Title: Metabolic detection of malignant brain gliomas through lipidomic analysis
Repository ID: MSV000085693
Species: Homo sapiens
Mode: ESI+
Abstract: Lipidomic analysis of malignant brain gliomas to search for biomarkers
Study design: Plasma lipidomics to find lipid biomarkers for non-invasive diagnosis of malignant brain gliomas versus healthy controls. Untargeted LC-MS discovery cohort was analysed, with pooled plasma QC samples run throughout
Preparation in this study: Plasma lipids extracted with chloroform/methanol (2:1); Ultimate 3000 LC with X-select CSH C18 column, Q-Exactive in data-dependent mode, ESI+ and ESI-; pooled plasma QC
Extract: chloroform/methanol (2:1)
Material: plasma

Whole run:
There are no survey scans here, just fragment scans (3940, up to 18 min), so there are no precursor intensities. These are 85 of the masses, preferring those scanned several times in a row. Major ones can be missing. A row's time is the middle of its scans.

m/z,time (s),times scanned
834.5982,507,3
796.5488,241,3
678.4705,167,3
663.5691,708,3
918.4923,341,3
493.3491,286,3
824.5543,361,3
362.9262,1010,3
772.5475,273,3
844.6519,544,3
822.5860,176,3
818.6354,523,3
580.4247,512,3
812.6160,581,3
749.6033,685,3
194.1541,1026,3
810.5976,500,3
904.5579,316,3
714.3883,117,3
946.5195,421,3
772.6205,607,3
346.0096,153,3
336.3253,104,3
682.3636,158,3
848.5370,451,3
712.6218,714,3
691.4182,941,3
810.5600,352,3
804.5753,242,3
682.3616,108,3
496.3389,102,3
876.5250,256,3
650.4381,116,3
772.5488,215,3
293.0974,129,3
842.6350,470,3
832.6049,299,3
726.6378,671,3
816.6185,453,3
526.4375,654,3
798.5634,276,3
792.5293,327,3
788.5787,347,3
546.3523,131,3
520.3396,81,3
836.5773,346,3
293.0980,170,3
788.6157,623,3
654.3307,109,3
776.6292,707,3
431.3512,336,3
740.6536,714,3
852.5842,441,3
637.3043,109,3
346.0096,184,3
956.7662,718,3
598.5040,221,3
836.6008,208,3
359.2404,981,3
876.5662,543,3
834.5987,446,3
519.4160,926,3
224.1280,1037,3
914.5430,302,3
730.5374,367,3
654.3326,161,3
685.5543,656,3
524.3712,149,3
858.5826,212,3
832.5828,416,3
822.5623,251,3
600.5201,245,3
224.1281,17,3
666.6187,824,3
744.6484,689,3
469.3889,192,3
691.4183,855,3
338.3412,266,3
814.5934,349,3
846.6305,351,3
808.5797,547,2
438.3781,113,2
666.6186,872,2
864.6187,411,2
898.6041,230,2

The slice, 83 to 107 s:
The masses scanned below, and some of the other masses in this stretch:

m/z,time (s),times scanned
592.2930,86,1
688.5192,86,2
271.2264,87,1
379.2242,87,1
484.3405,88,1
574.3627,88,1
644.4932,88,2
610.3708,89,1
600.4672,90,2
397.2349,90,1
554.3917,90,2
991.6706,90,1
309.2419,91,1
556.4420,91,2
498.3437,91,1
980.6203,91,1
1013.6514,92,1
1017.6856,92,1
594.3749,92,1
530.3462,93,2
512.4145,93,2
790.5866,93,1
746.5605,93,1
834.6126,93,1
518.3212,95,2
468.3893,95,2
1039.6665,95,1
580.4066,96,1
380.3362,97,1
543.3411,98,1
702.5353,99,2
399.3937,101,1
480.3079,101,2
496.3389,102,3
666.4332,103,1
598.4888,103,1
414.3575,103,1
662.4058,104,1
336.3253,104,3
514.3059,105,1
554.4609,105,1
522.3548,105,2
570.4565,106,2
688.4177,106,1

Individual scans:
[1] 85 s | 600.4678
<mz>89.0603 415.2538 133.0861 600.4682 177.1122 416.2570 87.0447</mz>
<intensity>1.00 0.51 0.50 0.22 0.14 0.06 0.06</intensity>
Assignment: Likely Polidocanol, CCCCCCCCCCCCOCCOCCOCCOCCOCCOCCOCCOCCOCCO or a close isomer (C30H62O10, [M+NH4]+). Class: Organooxygen compounds.
Peak formulas, by exact mass: 600.4682 = C30H66NO10+ (precursor); 415.2538 = C18H39O10+ (C12H27N lost); 177.1122 = C8H17O4+; 133.0861 = C6H13O3+; 89.0603 = C4H9O2+; 87.0447 = C4H7O2+

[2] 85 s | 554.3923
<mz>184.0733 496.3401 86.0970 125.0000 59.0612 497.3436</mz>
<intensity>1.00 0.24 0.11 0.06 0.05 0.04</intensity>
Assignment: C26H57N3O7P+; most likely C26H53N2O7P as [M+NH4]+. No structure assigned.
Peak formulas, by exact mass: 496.3401 = C24H51NO7P+ (C2H6N2 lost); 125.0000 = C2H6O4P+; 86.0970 = C5H12N+; 59.0612 = C2H7N2+

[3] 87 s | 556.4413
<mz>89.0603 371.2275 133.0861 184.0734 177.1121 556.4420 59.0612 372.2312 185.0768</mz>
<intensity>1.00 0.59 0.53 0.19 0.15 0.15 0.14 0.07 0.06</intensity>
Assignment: Likely Octaethylene glycol monododecyl ether, CCCCCCCCCCCCOCCOCCOCCOCCOCCOCCOCCOCCO or a close isomer (C28H58O9, [M+NH4]+). Class: Organooxygen compounds.
Peak formulas, by exact mass: 556.4420 = C28H62NO9+ (precursor); 371.2275 = C16H35O9+ (C12H27N lost); 177.1121 = C8H17O4+; 133.0861 = C6H13O3+; 89.0603 = C4H9O2+

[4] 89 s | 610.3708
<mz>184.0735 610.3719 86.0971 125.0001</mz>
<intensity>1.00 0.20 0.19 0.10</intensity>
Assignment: A weak lead: PC 21:1;O2, C29H56NO10P, [M+H]+.
Peak formulas, by exact mass: 610.3719 = C29H57NO10P+ (precursor); 125.0001 = C2H6O4P+; 86.0971 = C5H12N+

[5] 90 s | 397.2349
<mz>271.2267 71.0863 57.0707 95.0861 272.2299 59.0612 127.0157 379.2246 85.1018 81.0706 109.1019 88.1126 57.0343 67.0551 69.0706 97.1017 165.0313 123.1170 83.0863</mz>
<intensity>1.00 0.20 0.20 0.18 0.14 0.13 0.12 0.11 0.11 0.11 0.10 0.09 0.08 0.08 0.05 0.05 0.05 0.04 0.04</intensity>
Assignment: C18H38O7P+; most likely C18H37O7P as [M+H]+. No structure assigned.
Ranked candidates for C18H37O7P [M+H]+: CCCCCCCCCCCCC(=O)OCC(O)COP(=O)(OC)OC (in silico), p=0.08; CCCCCCCCCCCCC(=O)OCC(O)COP(=O)(O)OCC (in silico), p=0.05; none of these, p=0.87
Peak formulas, by exact mass: 379.2246 = C18H36O6P+ (H2O lost); 271.2267 = C16H31O3+ (C2H7O4P lost); 165.0313 = C5H10O4P+; 127.0157 = C2H8O4P+; 123.1170 = C9H15+; 109.1019 = C8H13+; 97.1017 = C7H13+; 95.0861 = C7H11+; 85.1018 = C6H13+; 83.0863 = C6H11+; 81.0706 = C6H9+; 71.0863 = C5H11+; 69.0706 = C5H9+; 67.0551 = C5H7+; 57.0707 = C4H9+; 57.0343 = C3H5O+

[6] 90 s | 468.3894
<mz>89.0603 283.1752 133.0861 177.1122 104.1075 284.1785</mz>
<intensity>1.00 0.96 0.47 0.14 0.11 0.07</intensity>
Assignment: C24H54NO7+; most likely C24H50O7 as [M+NH4]+. No structure assigned. Class: Organooxygen compounds.
Ranked candidates for C24H50O7 [M+NH4]+: Hexaethylene glycol monododecyl ether, CCCCCCCCCCCCOCCOCCOCCOCCOCCOCCO, p=0.38; CCCCCCCCCCC(C)OCCOCCOCCOCCOCCOCCO (in silico), p=0.05; none of these, p=0.57
Peak formulas, by exact mass: 283.1752 = C12H27O7+ (C12H27N lost)

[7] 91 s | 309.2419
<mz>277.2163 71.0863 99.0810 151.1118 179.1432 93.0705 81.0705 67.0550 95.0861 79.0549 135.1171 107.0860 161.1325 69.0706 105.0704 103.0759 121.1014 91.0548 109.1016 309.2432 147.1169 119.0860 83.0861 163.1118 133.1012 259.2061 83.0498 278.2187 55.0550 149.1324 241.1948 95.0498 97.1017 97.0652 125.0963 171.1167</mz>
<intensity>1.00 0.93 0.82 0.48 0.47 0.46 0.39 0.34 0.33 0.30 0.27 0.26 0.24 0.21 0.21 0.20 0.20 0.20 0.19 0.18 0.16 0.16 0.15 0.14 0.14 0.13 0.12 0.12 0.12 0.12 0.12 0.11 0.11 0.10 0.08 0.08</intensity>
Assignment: Probably FA 18:3;O methyl ester, C19H32O3, as [M+H]+.
Peak formulas, by exact mass: 309.2432 = C19H33O3+ (precursor); 277.2163 = C18H29O2+ (CH4O lost); 259.2061 = C18H27O+; 241.1948 = C18H25+; 179.1432 = C12H19O+ (C7H14O2 lost); 163.1118 = C11H15O+ (C8H18O2 lost); 161.1325 = C12H17+ (C7H16O3 lost); 151.1118 = C10H15O+ (C9H18O2 lost); 149.1324 = C11H17+ (C8H16O3 lost); 147.1169 = C11H15+ (C8H18O3 lost); 135.1171 = C10H15+ (C9H18O3 lost); 133.1012 = C10H13+ (C9H20O3 lost); 125.0963 = C8H13O+ (C11H20O2 lost); 121.1014 = C9H13+ (C10H20O3 lost); 119.0860 = C9H11+ (C10H22O3 lost); 109.1016 = C8H13+; 107.0860 = C8H11+; 105.0704 = C8H9+; 103.0759 = C5H11O2+; 99.0810 = C6H11O+; 97.1017 = C7H13+; 97.0652 = C6H9O+; 95.0861 = C7H11+; 95.0498 = C6H7O+; 93.0705 = C7H9+; 91.0548 = C7H7+; 83.0861 = C6H11+; 83.0498 = C5H7O+; 81.0705 = C6H9+; 79.0549 = C6H7+; 71.0863 = C5H11+; 69.0706 = C5H9+; 67.0550 = C5H7+; 55.0550 = C4H7+

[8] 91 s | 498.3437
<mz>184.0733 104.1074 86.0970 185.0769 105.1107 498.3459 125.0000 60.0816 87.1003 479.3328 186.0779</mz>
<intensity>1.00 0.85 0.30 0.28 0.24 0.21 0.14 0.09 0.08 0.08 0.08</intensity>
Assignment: Tentative composition C24H51NO7P+. The selected precursor is its M+2 isotope peak.

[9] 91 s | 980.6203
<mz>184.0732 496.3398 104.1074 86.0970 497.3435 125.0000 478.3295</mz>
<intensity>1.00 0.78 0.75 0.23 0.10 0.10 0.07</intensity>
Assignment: Low-mass fragments fit 104.1074 C5H14NO+, 86.0970 C5H12N+. Commonly read as 104.1074 (choline), though other structures fit.

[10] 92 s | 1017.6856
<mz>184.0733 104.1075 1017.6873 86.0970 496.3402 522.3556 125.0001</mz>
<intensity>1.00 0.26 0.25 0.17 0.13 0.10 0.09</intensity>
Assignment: Low-mass fragments fit 104.1075 C5H14NO+, 86.0970 C5H12N+. Commonly read as 104.1075 (choline), though other structures fit.

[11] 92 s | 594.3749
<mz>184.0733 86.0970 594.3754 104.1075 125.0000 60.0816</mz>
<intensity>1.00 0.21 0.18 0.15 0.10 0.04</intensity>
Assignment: Probably PC 21:1;O, C29H57NO9P, as [M]+.
Peak formulas, by exact mass: 594.3754 = C29H57NO9P+ (precursor); 125.0000 = C2H6O4P+; 104.1075 = C5H14NO+; 86.0970 = C5H12N+; 60.0816 = C3H10N+

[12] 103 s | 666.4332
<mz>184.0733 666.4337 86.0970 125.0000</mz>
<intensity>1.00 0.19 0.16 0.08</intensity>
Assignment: A weak lead: PC 25:1;O2, C33H64NO10P, [M+H]+.
Peak formulas, by exact mass: 666.4337 = C33H65NO10P+ (precursor); 125.0000 = C2H6O4P+; 86.0970 = C5H12N+

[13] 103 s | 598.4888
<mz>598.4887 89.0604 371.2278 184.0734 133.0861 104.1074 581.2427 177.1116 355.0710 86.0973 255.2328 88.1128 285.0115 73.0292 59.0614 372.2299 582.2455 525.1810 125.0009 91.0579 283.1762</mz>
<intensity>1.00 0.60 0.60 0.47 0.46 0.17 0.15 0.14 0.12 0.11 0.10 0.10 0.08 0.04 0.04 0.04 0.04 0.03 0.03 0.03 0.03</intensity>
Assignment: Low-mass fragments fit 104.1074 C5H14NO+, 89.0604 C4H9O2+, 88.1128 C5H14N+, 86.0973 C5H12N+, 73.0292 C3H5O2+, 59.0614 C2H7N2+. Commonly read as 104.1074 (choline), 89.0604 (polyethylene glycol unit), though other structures fit.

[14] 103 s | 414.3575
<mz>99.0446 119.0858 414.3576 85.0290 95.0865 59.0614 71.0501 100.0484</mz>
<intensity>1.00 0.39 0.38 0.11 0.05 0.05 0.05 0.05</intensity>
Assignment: Ion formula C24H48NO4+; adduct and structure open.
Peak formulas, by exact mass: 414.3576 = C24H48NO4+ (precursor); 119.0858 = C9H11+; 99.0446 = C5H7O2+; 95.0865 = C7H11+; 85.0290 = C4H5O2+; 71.0501 = C4H7O+

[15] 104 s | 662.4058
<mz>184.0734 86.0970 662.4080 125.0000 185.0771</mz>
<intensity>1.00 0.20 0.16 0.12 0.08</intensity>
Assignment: Tentative composition C33H61NO10P+.
Peak formulas, by exact mass: 662.4080 = C33H61NO10P+ (precursor); 125.0000 = C2H6O4P+; 86.0970 = C5H12N+

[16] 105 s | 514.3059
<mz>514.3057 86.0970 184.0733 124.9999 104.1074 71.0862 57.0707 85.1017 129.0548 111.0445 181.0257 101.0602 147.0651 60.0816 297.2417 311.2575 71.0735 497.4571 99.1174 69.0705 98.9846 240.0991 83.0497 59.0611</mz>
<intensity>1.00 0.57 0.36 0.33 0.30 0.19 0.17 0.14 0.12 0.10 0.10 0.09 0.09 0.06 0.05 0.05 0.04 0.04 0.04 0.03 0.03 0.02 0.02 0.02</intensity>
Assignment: Low-mass fragments fit 104.1074 C5H14NO+, 99.1174 C7H15+, 86.0970 C5H12N+, 85.1017 C6H13+, 71.0862 C5H11+, 69.0705 C5H9+, 60.0816 C3H10N+, 57.0707 C4H9+. Commonly read as 104.1074 (choline), though other structures fit.

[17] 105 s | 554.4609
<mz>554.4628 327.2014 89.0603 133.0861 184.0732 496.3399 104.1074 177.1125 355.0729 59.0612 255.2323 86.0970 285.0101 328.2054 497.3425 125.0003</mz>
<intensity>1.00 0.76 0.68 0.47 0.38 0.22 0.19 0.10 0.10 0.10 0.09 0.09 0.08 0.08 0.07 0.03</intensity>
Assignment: Low-mass fragments fit 104.1074 C5H14NO+, 89.0603 C4H9O2+, 86.0970 C5H12N+, 59.0612 C2H7N2+. Commonly read as 104.1074 (choline), 89.0603 (polyethylene glycol unit), though other structures fit.

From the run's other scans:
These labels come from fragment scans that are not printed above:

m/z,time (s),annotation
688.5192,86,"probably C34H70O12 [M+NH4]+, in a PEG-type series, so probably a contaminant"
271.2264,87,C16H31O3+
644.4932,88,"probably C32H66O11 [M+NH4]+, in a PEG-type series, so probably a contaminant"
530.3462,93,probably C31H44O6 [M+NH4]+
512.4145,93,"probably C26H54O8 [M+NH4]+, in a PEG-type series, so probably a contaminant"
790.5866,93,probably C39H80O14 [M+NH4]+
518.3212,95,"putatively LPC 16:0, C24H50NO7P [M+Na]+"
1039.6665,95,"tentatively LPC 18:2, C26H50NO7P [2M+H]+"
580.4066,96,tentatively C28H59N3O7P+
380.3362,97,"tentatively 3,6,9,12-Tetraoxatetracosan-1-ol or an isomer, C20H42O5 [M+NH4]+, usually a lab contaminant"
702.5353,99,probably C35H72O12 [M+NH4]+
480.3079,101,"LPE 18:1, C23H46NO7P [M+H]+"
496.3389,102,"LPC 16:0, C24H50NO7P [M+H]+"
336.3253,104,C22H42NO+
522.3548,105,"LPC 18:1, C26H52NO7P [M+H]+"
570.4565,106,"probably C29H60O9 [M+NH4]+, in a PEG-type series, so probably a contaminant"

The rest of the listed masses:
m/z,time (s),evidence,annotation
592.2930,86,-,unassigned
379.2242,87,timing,probably [M+H-H2O]+ of the molecule that gives 397.2349 (C18H37O7P)
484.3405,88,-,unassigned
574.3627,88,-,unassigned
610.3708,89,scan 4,"tentatively PC 21:1;O2, C29H56NO10P [M+H]+"
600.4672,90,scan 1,"likely Polidocanol or an isomer, C30H62O10 [M+NH4]+, usually a lab contaminant"
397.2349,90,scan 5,probably C18H37O7P [M+H]+
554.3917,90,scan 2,probably C26H53N2O7P [M+NH4]+
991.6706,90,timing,probably [2M+H]+ of the molecule that gives 518.3212 (putatively LPC 16:0)
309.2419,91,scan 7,"likely FA 18:3;O methyl ester, C19H32O3 [M+H]+"
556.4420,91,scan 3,"likely Octaethylene glycol monododecyl ether or an isomer, C28H58O9 [M+NH4]+, usually a lab contaminant"
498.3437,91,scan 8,perhaps an isotope peak of C24H51NO7P+
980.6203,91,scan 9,unassigned
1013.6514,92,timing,probably [2M+Na]+ of the molecule that gives 518.3212 (putatively LPC 16:0)
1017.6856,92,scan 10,unassigned
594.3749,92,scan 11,"likely PC 21:1;O, C29H57NO9P [M]+"
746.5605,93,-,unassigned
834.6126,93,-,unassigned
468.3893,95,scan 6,"probably C24H50O7 [M+NH4]+, in a PEG-type series, so probably a contaminant"
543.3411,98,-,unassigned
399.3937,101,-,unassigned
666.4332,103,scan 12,"tentatively PC 25:1;O2, C33H64NO10P [M+H]+"
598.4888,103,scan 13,unassigned
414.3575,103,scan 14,C24H48NO4+
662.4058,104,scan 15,tentatively C33H61NO10P+
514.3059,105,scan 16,unassigned
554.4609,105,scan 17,unassigned
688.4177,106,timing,probably [M+Na]+ of the molecule that gives 666.4332 (tentatively PC 25:1;O2)

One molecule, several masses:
- At 90 s, 2 masses probably come from one molecule, C18H37O7P: 397.2349 [M+H]+ and 379.2242 [M+H-H2O]+.
- At 95 s, 3 masses probably come from one molecule, putatively LPC 16:0 (C24H50NO7P): 518.3212 [M+Na]+, 991.6706 [2M+H]+ and 1013.6514 [2M+Na]+.
- At 103 s, 2 masses probably come from one molecule, tentatively PC 25:1;O2 (C33H64NO10P): 666.4332 [M+H]+ and 688.4177 [M+Na]+.